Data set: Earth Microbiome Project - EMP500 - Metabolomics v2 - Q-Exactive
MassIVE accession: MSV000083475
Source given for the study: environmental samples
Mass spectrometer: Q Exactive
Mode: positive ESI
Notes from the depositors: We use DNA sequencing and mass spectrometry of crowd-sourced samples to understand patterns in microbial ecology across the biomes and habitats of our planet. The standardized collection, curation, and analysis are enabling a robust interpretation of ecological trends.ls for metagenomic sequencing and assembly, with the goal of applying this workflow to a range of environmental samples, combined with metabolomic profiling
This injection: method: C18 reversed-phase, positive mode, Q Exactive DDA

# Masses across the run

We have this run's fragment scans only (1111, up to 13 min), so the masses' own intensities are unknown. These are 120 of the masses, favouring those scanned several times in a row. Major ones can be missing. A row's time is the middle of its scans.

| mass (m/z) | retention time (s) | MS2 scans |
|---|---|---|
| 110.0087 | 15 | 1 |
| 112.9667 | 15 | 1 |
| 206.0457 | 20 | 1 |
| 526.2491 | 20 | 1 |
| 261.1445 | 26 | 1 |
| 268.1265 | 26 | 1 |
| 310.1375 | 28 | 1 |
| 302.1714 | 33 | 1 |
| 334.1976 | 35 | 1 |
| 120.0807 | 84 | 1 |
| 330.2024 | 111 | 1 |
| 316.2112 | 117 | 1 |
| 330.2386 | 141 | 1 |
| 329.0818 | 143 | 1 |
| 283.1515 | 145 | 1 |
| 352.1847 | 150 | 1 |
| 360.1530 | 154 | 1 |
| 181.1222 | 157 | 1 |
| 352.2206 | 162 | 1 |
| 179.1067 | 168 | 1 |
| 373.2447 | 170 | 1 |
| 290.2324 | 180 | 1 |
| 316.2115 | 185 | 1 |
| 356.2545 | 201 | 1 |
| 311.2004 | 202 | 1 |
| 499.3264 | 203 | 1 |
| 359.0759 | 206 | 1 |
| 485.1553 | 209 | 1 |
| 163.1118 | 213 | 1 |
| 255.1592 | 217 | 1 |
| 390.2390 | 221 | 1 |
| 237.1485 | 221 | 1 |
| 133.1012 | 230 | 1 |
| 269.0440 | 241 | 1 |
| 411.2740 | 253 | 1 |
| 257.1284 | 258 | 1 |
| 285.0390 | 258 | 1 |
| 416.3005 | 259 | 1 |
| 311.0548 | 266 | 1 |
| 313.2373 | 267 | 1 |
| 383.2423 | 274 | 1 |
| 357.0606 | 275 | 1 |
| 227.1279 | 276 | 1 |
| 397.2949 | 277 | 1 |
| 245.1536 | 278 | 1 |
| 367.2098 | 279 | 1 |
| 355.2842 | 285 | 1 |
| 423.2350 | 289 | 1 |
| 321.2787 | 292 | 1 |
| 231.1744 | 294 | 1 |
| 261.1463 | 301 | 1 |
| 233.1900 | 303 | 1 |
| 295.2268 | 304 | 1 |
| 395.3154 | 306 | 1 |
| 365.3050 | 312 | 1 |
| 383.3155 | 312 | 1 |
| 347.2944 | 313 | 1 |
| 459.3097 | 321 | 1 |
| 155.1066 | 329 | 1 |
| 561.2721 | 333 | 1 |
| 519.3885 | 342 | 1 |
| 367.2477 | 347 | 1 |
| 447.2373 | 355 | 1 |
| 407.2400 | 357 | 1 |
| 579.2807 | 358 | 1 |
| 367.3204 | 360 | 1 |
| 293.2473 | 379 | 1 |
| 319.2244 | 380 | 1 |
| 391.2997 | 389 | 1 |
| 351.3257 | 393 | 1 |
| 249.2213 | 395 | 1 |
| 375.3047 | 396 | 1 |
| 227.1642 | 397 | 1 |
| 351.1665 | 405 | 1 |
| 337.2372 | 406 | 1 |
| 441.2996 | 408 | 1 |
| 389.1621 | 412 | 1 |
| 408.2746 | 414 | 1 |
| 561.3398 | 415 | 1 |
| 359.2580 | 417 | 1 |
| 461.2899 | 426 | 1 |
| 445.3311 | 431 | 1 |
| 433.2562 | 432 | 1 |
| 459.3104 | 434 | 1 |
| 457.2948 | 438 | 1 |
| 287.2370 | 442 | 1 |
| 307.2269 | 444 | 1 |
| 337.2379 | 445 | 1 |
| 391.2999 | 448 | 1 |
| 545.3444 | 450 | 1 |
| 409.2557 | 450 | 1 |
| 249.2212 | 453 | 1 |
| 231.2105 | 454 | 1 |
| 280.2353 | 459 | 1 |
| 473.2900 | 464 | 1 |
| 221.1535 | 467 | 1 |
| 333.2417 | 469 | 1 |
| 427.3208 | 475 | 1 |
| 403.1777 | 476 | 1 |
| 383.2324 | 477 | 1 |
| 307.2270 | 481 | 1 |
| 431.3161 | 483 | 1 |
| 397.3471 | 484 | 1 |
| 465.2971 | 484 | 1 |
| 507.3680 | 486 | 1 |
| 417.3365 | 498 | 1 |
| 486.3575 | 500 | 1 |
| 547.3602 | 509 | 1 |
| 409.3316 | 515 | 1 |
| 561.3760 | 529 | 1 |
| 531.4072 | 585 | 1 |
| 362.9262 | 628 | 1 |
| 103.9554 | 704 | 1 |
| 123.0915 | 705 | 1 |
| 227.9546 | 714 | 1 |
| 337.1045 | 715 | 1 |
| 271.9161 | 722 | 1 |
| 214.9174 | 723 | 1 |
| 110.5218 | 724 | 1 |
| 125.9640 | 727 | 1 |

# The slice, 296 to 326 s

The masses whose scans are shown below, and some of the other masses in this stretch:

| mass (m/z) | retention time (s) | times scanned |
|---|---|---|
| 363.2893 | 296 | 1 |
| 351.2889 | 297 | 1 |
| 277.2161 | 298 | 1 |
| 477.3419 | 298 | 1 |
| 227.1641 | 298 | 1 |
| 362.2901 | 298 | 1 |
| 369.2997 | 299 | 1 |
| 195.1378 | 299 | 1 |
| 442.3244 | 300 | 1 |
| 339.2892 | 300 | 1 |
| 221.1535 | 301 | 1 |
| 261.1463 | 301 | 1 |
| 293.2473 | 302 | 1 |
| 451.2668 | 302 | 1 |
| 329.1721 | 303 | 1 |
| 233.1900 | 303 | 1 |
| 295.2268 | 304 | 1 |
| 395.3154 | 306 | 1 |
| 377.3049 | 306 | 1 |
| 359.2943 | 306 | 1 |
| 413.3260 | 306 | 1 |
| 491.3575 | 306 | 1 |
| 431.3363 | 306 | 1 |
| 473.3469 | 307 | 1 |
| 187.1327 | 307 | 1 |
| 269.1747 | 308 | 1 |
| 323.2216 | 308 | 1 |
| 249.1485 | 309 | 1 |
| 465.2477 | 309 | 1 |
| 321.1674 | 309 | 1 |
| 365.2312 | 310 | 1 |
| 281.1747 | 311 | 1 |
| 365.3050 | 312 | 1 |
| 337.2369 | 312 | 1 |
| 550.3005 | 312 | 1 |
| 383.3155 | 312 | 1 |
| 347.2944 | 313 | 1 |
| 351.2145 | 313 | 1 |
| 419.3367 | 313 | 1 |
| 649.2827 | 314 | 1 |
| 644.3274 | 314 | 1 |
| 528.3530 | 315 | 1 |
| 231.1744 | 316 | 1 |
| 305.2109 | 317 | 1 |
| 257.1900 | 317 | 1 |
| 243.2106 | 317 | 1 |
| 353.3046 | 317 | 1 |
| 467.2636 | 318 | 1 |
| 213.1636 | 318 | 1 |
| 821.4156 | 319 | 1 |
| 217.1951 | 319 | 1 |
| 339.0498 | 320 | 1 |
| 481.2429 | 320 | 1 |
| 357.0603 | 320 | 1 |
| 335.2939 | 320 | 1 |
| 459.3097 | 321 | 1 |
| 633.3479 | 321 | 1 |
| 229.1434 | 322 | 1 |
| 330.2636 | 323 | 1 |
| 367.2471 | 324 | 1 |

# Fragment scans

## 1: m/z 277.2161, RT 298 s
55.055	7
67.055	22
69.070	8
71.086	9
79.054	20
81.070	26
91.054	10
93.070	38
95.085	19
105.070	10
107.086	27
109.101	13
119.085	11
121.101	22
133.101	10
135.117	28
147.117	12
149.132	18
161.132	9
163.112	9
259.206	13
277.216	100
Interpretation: Ion formula C18H29O2+; adduct and structure open.
Peak assignments: 55.055 = C4H7+; 67.055 = C5H7+; 69.070 = C5H9+; 71.086 = C5H11+; 79.054 = C6H7+; 81.070 = C6H9+; 91.054 = C7H7+; 93.070 = C7H9+; 95.085 = C7H11+; 105.070 = C8H9+; 107.086 = C8H11+; 109.101 = C8H13+; 119.085 = C9H11+; 149.132 = C11H17+; 161.132 = C12H17+; 163.112 = C11H15O+; 259.206 = C18H27O+ (H2O lost); 277.216 = C18H29O2+ precursor

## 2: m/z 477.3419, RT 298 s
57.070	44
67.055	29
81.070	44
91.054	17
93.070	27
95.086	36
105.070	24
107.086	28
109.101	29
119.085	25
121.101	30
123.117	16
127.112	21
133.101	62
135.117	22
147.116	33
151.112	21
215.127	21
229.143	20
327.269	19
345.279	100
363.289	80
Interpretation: Likely formula C25H48O8 ([M+H]+, ion C25H49O8+).
Peak assignments: 57.070 = C4H9+; 67.055 = C5H7+; 81.070 = C6H9+; 91.054 = C7H7+; 93.070 = C7H9+; 95.086 = C7H11+; 105.070 = C8H9+; 107.086 = C8H11+; 109.101 = C8H13+; 119.085 = C9H11+; 123.117 = C9H15+; 127.112 = C8H15O+; 151.112 = C10H15O+; 215.127 = C11H19O4+; 229.143 = C12H21O4+; 327.269 = C23H35O+; 345.279 = C23H37O2+; 363.289 = C23H39O3+
Structure candidates for C25H48O8 [M+H]+, most likely first: Tetrasclerol A, CCCCCCCCC(O)C(O)CCC(O)C(O)CCCC(CCCCC(=O)O)OC(C)=O, p=0.38; CCCCCCCC(O)C(O)CCC(O)C(O)CCCCC(CCCCC(=O)O)OC(C)=O (in silico), p=0.03; not listed, p=0.59

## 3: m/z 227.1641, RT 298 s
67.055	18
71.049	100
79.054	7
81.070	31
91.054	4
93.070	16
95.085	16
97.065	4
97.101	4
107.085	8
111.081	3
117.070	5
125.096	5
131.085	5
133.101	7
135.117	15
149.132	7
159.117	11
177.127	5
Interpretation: Ion formula C13H23O3+; adduct and structure open. Class: Fatty Acyls.
Peak assignments: 67.055 = C5H7+; 71.049 = C4H7O+; 79.054 = C6H7+; 81.070 = C6H9+; 91.054 = C7H7+; 93.070 = C7H9+; 95.085 = C7H11+; 97.101 = C7H13+; 107.085 = C8H11+; 117.070 = C9H9+; 125.096 = C8H13O+; 149.132 = C11H17+ (C2H6O3 lost); 159.117 = C12H15+; 177.127 = C12H17O+

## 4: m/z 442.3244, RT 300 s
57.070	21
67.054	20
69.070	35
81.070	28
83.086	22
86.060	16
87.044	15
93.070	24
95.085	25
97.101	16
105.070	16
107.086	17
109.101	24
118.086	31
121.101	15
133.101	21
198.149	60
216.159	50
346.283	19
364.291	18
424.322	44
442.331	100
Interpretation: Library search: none. Formula: undetermined. Fragments with one fitting formula: 118.086 C5H12NO2+, 109.101 C8H13+, 107.086 C8H11+, 105.070 C8H9+, 97.101 C7H13+, 95.085 C7H11+, 93.070 C7H9+, 87.044 C4H7O2+, 86.060 C4H8NO+, 83.086 C6H11+, 81.070 C6H9+, 69.070 C5H9+, 67.054 C5H7+.

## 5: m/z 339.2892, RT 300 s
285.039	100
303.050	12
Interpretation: Ion formula C21H39O3+; adduct and structure open. This scan alone may not settle the call. Much of the strong signal is not assigned to this ion.

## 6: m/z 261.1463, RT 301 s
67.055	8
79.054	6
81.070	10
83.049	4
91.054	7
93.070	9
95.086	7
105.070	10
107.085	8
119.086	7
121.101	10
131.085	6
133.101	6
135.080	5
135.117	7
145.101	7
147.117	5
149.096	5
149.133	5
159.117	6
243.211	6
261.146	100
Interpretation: Ion formula probably C14H22NaO3+.
Peak assignments: 67.055 = C5H7+; 79.054 = C6H7+; 81.070 = C6H9+; 83.049 = C5H7O+; 91.054 = C7H7+; 93.070 = C7H9+; 95.086 = C7H11+; 105.070 = C8H9+; 107.085 = C8H11+; 119.086 = C9H11+; 135.080 = C9H11O+; 149.096 = C10H13O+; 149.133 = C11H17+; 159.117 = C12H15+; 261.146 = C14H22NaO3+ precursor

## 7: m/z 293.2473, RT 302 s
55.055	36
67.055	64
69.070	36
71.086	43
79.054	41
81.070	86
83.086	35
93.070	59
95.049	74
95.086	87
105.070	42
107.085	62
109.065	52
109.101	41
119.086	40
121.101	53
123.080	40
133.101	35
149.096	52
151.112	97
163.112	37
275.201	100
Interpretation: Ion formula C19H33O2+; adduct and structure open.
Peak assignments: 55.055 = C4H7+; 67.055 = C5H7+; 69.070 = C5H9+; 71.086 = C5H11+; 79.054 = C6H7+; 81.070 = C6H9+; 83.086 = C6H11+; 93.070 = C7H9+; 95.049 = C6H7O+; 95.086 = C7H11+; 105.070 = C8H9+; 107.085 = C8H11+; 109.065 = C7H9O+; 109.101 = C8H13+; 119.086 = C9H11+; 123.080 = C8H11O+; 149.096 = C10H13O+; 151.112 = C10H15O+; 163.112 = C11H15O+

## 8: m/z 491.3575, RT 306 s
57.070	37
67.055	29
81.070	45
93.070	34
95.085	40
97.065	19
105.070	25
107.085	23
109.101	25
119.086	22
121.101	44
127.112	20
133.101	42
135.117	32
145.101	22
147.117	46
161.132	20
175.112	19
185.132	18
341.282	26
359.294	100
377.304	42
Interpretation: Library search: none. Ranked ion formulas (unconfirmed): C26H51O8+ 0.68. If right, neutral C26H50O8, [M+H]+. Assuming C26H51O8+: peaks explained: 359.294 C24H39O2+, 185.132 C14H17+, 175.112 C12H15O+, 161.132 C12H17+, 127.112 C8H15O+, 119.086 C9H11+, 109.101 C8H13+, 107.085 C8H11+, 105.070 C8H9+, 97.065 C6H9O+, 95.085 C7H11+, 93.070 C7H9+, 81.070 C6H9+, 67.055 C5H7+, 57.070 C4H9+.

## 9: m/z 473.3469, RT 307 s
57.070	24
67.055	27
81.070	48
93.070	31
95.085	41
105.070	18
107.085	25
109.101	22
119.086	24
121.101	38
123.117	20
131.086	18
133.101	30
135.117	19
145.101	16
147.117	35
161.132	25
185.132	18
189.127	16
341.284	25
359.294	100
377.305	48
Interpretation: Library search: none. Ranked ion formulas (unconfirmed): C26H49O7+ 0.81. If right, neutral C26H48O7, [M+H]+. Assuming C26H49O7+: peaks explained: 377.305 C24H41O3+, 359.294 C24H39O2+, 341.284 C24H37O+, 189.127 C13H17O+, 185.132 C14H17+, 161.132 C12H17+, 123.117 C9H15+, 119.086 C9H11+, 109.101 C8H13+, 107.085 C8H11+, 105.070 C8H9+, 95.085 C7H11+, 93.070 C7H9+, 81.070 C6H9+, 67.055 C5H7+, 57.070 C4H9+.

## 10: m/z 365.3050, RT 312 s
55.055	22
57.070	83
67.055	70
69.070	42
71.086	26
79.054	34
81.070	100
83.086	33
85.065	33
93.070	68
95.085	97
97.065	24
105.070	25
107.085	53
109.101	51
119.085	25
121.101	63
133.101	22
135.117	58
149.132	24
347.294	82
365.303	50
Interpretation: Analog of FA 18:2;O; mass difference +68.0626, +C5H8. 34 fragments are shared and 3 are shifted. Ion C23H41O3+, neutral C23H40O3. Treat the relationship as a lead only.
Peak assignments: 55.055 = C4H7+; 57.070 = C4H9+; 67.055 = C5H7+; 69.070 = C5H9+; 71.086 = C5H11+; 79.054 = C6H7+; 81.070 = C6H9+; 83.086 = C6H11+; 85.065 = C5H9O+; 93.070 = C7H9+; 95.085 = C7H11+; 97.065 = C6H9O+; 105.070 = C8H9+; 107.085 = C8H11+; 109.101 = C8H13+; 119.085 = C9H11+; 149.132 = C11H17+; 347.294 = C23H39O2+ (H2O lost); 365.303 = C23H41O3+ precursor

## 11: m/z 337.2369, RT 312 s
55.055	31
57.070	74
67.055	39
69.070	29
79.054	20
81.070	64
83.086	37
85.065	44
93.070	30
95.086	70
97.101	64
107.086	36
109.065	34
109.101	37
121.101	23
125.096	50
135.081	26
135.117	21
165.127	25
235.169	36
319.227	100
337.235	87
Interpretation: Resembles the [M+H-H2O]+ spectrum of FA 18:3;O2 (m/z 293.2111); the precursor differs by +C2H4O. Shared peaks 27, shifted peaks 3. Ion formula C20H33O4+. The link is tentative.
Peak assignments: 55.055 = C4H7+; 67.055 = C5H7+; 69.070 = C5H9+; 79.054 = C6H7+; 81.070 = C6H9+; 83.086 = C6H11+; 85.065 = C5H9O+; 93.070 = C7H9+; 95.086 = C7H11+; 97.101 = C7H13+; 107.086 = C8H11+; 109.065 = C7H9O+; 109.101 = C8H13+; 125.096 = C8H13O+; 135.081 = C9H11O+; 165.127 = C11H17O+; 319.227 = C20H31O3+ (H2O lost); 337.235 = C20H33O4+ precursor

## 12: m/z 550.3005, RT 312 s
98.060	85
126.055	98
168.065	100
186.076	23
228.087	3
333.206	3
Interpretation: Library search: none. Ranked ion formulas (unconfirmed): C29H44NO9+ 0.82. Assuming C29H44NO9+: assigned ions: 186.076 C8H12NO4+, 168.065 C8H10NO3+.

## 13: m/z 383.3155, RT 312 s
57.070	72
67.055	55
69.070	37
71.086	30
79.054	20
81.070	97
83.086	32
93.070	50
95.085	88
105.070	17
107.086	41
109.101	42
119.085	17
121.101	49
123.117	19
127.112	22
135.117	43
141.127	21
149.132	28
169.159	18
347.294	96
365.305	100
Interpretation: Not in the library, but it fragments like FA 18:1;O2 offset by +68.0626 = +C5H8. (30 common, 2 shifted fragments) Formula C23H42O4, [M+H]+. The link is tentative.
Peak assignments: 57.070 = C4H9+; 67.055 = C5H7+; 69.070 = C5H9+; 71.086 = C5H11+; 79.054 = C6H7+; 81.070 = C6H9+; 83.086 = C6H11+; 93.070 = C7H9+; 95.085 = C7H11+; 105.070 = C8H9+; 107.086 = C8H11+; 109.101 = C8H13+; 119.085 = C9H11+; 123.117 = C9H15+; 149.132 = C11H17+; 347.294 = C23H39O2+ (2 H2O lost)

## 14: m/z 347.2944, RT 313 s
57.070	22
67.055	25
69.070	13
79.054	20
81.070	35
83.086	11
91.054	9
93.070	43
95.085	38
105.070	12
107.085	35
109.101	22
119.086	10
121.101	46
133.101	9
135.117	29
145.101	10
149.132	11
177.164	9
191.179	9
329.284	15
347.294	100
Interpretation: Appears at about the same time as scan 13, and the two masses fit one molecule, C23H42O4, as [M+H]+ there and [M+H-2H2O]+ here. The ion is then C23H39O2+.
Peak assignments: 57.070 = C4H9+; 67.055 = C5H7+; 69.070 = C5H9+; 79.054 = C6H7+; 81.070 = C6H9+; 83.086 = C6H11+; 91.054 = C7H7+; 93.070 = C7H9+; 95.085 = C7H11+; 105.070 = C8H9+; 107.085 = C8H11+; 109.101 = C8H13+; 119.086 = C9H11+; 149.132 = C11H17+; 177.164 = C13H21+; 191.179 = C14H23+; 329.284 = C23H37O+ (H2O lost); 347.294 = C23H39O2+ precursor

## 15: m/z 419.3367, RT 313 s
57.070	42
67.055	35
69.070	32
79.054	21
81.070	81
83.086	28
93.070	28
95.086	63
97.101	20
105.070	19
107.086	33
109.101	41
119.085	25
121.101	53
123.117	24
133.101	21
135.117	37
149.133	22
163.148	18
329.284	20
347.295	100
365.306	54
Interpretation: Likely formula C23H46O6 ([M+H]+, ion C23H47O6+). Class: Fatty Acyls.
Peak assignments: 57.070 = C4H9+; 67.055 = C5H7+; 69.070 = C5H9+; 79.054 = C6H7+; 81.070 = C6H9+; 83.086 = C6H11+; 93.070 = C7H9+; 95.086 = C7H11+; 97.101 = C7H13+; 105.070 = C8H9+; 107.086 = C8H11+; 109.101 = C8H13+; 119.085 = C9H11+; 123.117 = C9H15+; 149.133 = C11H17+; 163.148 = C12H19+; 329.284 = C23H37O+; 347.295 = C23H39O2+; 365.306 = C23H41O3+ (3 H2O lost)
Structure candidates for C23H46O6 [M+H]+, most likely first: 9,10,12,13-tetrahydroxytricosanoic acid, CCCCCCCCCCC(O)C(O)CC(O)C(O)CCCCCCCC(=O)O, p=0.11; CCCCCCCC(O)C(O)CCC(O)C(O)CCCCCCCCCC(=O)O (in silico), p=0.07; not listed, p=0.82

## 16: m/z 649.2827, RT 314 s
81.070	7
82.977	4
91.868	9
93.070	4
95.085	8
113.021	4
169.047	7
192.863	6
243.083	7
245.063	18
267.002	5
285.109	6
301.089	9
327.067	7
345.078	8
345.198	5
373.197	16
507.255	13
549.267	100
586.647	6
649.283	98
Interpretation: Likely formula C31H46O13 ([M+Na]+, ion C31H46NaO13+).
Peak assignments: 81.070 = C6H9+; 93.070 = C7H9+; 95.085 = C7H11+; 113.021 = C3H6NaO3+; 169.047 = C6H10NaO4+; 243.083 = C9H16NaO6+; 245.063 = C8H14NaO7+; 285.109 = C15H18NaO4+; 301.089 = C11H18NaO8+; 345.078 = C12H18NaO10+; 549.267 = C27H42NaO10+; 649.283 = C31H46NaO13+ precursor

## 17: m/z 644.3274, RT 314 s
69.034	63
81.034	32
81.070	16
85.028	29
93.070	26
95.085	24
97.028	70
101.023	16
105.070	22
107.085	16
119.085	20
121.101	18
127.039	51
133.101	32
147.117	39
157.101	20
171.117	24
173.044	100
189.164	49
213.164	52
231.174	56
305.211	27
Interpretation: Comes out with scan 16, and the two masses fit one molecule, C31H46O13, as [M+Na]+ there and [M+NH4]+ here. So this ion is probably C31H50NO13+.
Peak assignments: 69.034 = C4H5O+; 81.034 = C5H5O+; 81.070 = C6H9+; 85.028 = C4H5O2+; 93.070 = C7H9+; 95.085 = C7H11+; 97.028 = C5H5O2+; 101.023 = C4H5O3+; 105.070 = C8H9+; 107.085 = C8H11+; 119.085 = C9H11+; 127.039 = C6H7O3+; 157.101 = C12H13+; 171.117 = C13H15+; 173.044 = C7H9O5+; 189.164 = C14H21+; 213.164 = C16H21+; 231.174 = C16H23O+; 305.211 = C19H29O3+

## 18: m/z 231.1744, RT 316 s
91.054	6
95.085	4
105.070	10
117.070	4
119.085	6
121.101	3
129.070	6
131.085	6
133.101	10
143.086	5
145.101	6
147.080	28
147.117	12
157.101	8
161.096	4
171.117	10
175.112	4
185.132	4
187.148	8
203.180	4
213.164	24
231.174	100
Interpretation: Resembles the [M+H-2H2O]+ spectrum of 5-hydroxyculmorin (CC1(C)C(O)CCC2(C)C3C(O)CC2(C)C(O)C31, m/z 219.1743); the precursor differs by +C. (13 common, 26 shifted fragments) Ion formula C16H23O+. The link is tentative.
Peak assignments: 91.054 = C7H7+; 95.085 = C7H11+; 105.070 = C8H9+; 117.070 = C9H9+; 119.085 = C9H11+; 129.070 = C10H9+; 143.086 = C11H11+ (C5H12O lost); 147.080 = C10H11O+ (C6H12 lost); 157.101 = C12H13+ (C4H10O lost); 161.096 = C11H13O+ (C5H10 lost); 171.117 = C13H15+ (C3H8O lost); 175.112 = C12H15O+ (C4H8 lost); 185.132 = C14H17+ (C2H6O lost); 187.148 = C14H19+ (C2H4O lost); 203.180 = C15H23+ (CO lost); 213.164 = C16H21+ (H2O lost); 231.174 = C16H23O+ precursor

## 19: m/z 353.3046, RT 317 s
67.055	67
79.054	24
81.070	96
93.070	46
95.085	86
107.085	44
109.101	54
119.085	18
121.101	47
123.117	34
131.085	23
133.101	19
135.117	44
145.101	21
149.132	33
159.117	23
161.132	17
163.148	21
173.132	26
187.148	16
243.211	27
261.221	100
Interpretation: Ion formula C22H41O3+; adduct and structure open. This scan alone may not settle the call.
Peak assignments: 67.055 = C5H7+; 79.054 = C6H7+; 81.070 = C6H9+; 93.070 = C7H9+; 95.085 = C7H11+; 107.085 = C8H11+; 109.101 = C8H13+; 119.085 = C9H11+; 123.117 = C9H15+; 149.132 = C11H17+; 159.117 = C12H15+; 161.132 = C12H17+; 163.148 = C12H19+; 173.132 = C13H17+; 187.148 = C14H19+

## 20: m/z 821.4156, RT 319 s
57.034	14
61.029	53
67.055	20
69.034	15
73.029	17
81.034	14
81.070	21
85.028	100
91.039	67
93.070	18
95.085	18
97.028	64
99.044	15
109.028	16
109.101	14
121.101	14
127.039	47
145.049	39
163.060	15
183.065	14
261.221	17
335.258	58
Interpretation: Ion formula probably C39H65O18+.
Peak assignments: 57.034 = C3H5O+; 61.029 = C2H5O2+; 67.055 = C5H7+; 69.034 = C4H5O+; 73.029 = C3H5O2+; 81.034 = C5H5O+; 81.070 = C6H9+; 85.028 = C4H5O2+; 91.039 = C3H7O3+; 93.070 = C7H9+; 95.085 = C7H11+; 97.028 = C5H5O2+; 99.044 = C5H7O2+; 109.028 = C6H5O2+; 109.101 = C8H13+; 127.039 = C6H7O3+; 145.049 = C6H9O4+; 163.060 = C6H11O5+; 183.065 = C9H11O4+; 261.221 = C18H29O+; 335.258 = C21H35O3+

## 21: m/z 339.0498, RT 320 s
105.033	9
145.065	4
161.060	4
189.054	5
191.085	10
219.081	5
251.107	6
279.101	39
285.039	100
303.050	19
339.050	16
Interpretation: Ion formula probably C18H11O7+.
Peak assignments: 105.033 = C7H5O+; 285.039 = C15H9O6+ (C3H2O lost); 339.050 = C18H11O7+ precursor

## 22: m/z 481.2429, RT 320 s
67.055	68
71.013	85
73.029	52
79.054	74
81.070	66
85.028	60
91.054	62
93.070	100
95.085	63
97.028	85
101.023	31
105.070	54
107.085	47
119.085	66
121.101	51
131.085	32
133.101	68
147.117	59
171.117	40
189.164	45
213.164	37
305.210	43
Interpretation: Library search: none. Ranked ion formulas (unconfirmed): C25H37O9+ 0.87. Assuming C25H37O9+: assigned product ions: 213.164 C16H21+, 189.164 C14H21+, 171.117 C13H15+, 119.085 C9H11+, 107.085 C8H11+, 105.070 C8H9+, 101.023 C4H5O3+, 97.028 C5H5O2+, 95.085 C7H11+, 93.070 C7H9+, 91.054 C7H7+, 85.028 C4H5O2+, 81.070 C6H9+, 79.054 C6H7+, 73.029 C3H5O2+, 71.013 C3H3O2+, 67.055 C5H7+. Precursor loses C6H8O6 to 305.210.

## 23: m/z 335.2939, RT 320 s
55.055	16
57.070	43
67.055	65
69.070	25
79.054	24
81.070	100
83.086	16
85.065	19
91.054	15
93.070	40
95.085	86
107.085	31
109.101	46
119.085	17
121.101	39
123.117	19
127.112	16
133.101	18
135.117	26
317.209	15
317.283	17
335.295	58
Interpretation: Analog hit: FA 18:2;O | [M+H-H2O]+ | delta +56.0626 | +C4H8. 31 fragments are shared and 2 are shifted. Ion formula C22H39O2+. Most simply C4H8 more (longer chain), position undetermined. The scaffold is a hypothesis.
Peak assignments: 55.055 = C4H7+; 57.070 = C4H9+; 67.055 = C5H7+; 69.070 = C5H9+; 79.054 = C6H7+; 81.070 = C6H9+; 83.086 = C6H11+; 85.065 = C5H9O+; 91.054 = C7H7+; 93.070 = C7H9+; 95.085 = C7H11+; 107.085 = C8H11+; 109.101 = C8H13+; 119.085 = C9H11+; 123.117 = C9H15+; 127.112 = C8H15O+; 317.283 = C22H37O+ (H2O lost); 335.295 = C22H39O2+ precursor

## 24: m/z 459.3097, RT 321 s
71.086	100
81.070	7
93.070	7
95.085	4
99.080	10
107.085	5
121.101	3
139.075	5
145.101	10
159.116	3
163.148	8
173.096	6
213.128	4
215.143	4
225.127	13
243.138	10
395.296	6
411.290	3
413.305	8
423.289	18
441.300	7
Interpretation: Ion formula C28H43O5+; adduct and structure open.
Peak assignments: 71.086 = C5H11+; 81.070 = C6H9+; 93.070 = C7H9+; 95.085 = C7H11+; 99.080 = C6H11O+; 107.085 = C8H11+; 139.075 = C8H11O2+; 163.148 = C12H19+; 173.096 = C12H13O+; 213.128 = C15H17O+; 215.143 = C15H19O+; 225.127 = C16H17O+; 243.138 = C16H19O2+; 413.305 = C27H41O3+ (CH2O2 lost); 423.289 = C28H39O3+ (2 H2O lost); 441.300 = C28H41O4+ (H2O lost)

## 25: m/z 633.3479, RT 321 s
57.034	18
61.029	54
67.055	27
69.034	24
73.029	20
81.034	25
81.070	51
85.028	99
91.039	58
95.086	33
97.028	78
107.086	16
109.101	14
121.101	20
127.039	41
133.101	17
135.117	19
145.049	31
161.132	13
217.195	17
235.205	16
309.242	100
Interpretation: Ion formula probably C31H53O13+.
Peak assignments: 57.034 = C3H5O+; 61.029 = C2H5O2+; 67.055 = C5H7+; 69.034 = C4H5O+; 73.029 = C3H5O2+; 81.034 = C5H5O+; 81.070 = C6H9+; 85.028 = C4H5O2+; 91.039 = C3H7O3+; 95.086 = C7H11+; 97.028 = C5H5O2+; 107.086 = C8H11+; 109.101 = C8H13+; 127.039 = C6H7O3+; 145.049 = C6H9O4+; 161.132 = C12H17+; 217.195 = C16H25+; 235.205 = C16H27O+; 309.242 = C19H33O3+

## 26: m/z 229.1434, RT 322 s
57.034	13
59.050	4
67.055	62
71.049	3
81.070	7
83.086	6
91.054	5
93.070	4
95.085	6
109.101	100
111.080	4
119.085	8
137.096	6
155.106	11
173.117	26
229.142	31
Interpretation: Likely formula C12H20O4 ([M+H]+, ion C12H21O4+).
Peak assignments: 57.034 = C3H5O+; 59.050 = C3H7O+; 67.055 = C5H7+; 81.070 = C6H9+; 83.086 = C6H11+; 91.054 = C7H7+; 95.085 = C7H11+; 109.101 = C8H13+; 111.080 = C7H11O+; 119.085 = C9H11+; 137.096 = C9H13O+ (C3H8O3 lost); 155.106 = C9H15O2+ (C3H6O2 lost); 173.117 = C9H17O3+ (C3H4O lost); 229.142 = C12H21O4+ precursor

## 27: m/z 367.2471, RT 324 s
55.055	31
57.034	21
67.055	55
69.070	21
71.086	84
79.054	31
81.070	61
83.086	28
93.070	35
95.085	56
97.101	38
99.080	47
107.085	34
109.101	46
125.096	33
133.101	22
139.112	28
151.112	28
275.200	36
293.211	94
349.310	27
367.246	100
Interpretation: Ion formula C21H35O5+; adduct and structure open.
Peak assignments: 55.055 = C4H7+; 57.034 = C3H5O+; 67.055 = C5H7+; 69.070 = C5H9+; 71.086 = C5H11+; 79.054 = C6H7+; 81.070 = C6H9+; 83.086 = C6H11+; 93.070 = C7H9+; 95.085 = C7H11+; 97.101 = C7H13+; 99.080 = C6H11O+; 107.085 = C8H11+; 109.101 = C8H13+; 125.096 = C8H13O+; 139.112 = C9H15O+; 151.112 = C10H15O+; 275.200 = C18H27O2+ (C3H8O3 lost); 293.211 = C18H29O3+ (C3H6O2 lost); 367.246 = C21H35O5+ precursor

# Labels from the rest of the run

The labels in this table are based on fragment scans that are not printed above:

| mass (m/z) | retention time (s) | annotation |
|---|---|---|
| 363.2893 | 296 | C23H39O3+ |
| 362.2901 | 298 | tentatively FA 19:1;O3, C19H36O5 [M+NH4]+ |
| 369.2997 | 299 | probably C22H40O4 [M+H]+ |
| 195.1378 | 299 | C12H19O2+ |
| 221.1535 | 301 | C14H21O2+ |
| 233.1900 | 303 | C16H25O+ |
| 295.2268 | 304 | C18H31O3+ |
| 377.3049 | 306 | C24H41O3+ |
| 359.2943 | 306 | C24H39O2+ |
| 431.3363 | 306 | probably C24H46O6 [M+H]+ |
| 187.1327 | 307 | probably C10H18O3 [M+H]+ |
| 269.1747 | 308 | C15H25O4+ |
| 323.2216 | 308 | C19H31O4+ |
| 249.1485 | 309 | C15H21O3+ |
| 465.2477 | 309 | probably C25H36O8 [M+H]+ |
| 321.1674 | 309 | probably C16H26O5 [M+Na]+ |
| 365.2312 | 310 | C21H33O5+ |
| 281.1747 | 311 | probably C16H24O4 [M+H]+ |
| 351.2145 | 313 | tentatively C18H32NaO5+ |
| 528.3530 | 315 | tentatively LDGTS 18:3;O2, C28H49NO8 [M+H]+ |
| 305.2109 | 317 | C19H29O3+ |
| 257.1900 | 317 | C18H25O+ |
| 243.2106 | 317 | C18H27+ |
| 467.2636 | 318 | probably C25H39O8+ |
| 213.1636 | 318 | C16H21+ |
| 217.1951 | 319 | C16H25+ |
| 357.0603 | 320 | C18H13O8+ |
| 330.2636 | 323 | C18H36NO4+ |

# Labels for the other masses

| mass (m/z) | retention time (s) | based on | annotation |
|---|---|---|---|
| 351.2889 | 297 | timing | probably [M+H-H2O]+ of the molecule that gives 369.2997 (C22H40O4) |
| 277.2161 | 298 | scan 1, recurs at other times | C18H29O2+ (perhaps background, or a peak's tail) |
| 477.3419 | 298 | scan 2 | probably C25H48O8 [M+H]+ |
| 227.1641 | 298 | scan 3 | C13H23O3+ |
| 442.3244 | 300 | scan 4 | unassigned |
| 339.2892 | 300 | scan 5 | probably C21H39O3+ (the spectrum may be mixed) |
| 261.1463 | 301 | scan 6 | tentatively C14H22NaO3+ |
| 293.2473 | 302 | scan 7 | C19H33O2+ |
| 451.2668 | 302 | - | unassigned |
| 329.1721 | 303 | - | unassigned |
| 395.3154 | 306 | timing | probably [M+H-2H2O]+ of the molecule that gives 431.3363 (C24H46O6) |
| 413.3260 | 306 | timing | probably [M+H-H2O]+ of the molecule that gives 431.3363 (C24H46O6) |
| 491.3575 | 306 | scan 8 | unassigned |
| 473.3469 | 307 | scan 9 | unassigned |
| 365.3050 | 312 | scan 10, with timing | probably [M+H-H2O]+ of the molecule that gives 383.3155 (C23H42O4) |
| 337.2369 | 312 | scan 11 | C20H33O4+ |
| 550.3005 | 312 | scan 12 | unassigned |
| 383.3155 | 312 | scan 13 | probably C23H42O4 [M+H]+ |
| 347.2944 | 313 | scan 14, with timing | probably [M+H-2H2O]+ of the molecule that gives 383.3155 (C23H42O4) |
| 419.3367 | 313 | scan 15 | probably C23H46O6 [M+H]+ |
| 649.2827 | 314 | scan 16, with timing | probably [M+Na]+ of the molecule that gives 644.3274 (C31H46O13) |
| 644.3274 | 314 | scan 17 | probably C31H46O13 [M+NH4]+ |
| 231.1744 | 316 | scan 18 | C16H23O+ |
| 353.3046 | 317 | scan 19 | probably C22H41O3+ |
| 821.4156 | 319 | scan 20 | tentatively C39H65O18+ |
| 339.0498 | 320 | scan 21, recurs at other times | tentatively C18H11O7+ (perhaps background, or a peak's tail) |
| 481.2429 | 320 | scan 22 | unassigned |
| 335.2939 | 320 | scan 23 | C22H39O2+ |
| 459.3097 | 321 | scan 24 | C28H43O5+ |
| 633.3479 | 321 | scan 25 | tentatively C31H53O13+ |
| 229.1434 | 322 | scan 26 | probably C12H20O4 [M+H]+ |
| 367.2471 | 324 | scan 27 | C21H35O5+ |

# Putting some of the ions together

- At 299 s, 2 masses probably come from one molecule, C22H40O4: 369.2997 [M+H]+ and 351.2889 [M+H-H2O]+.
- At 306 s, 3 masses probably come from one molecule, C24H46O6: 431.3363 [M+H]+, 413.3260 [M+H-H2O]+ and 395.3154 [M+H-2H2O]+.
- At 312 s, 3 masses probably come from one molecule, C23H42O4: 383.3155 [M+H]+, 365.3050 [M+H-H2O]+ and 347.2944 [M+H-2H2O]+.
- At 314 s, 2 masses probably come from one molecule, C31H46O13: 644.3274 [M+NH4]+ and 649.2827 [M+Na]+.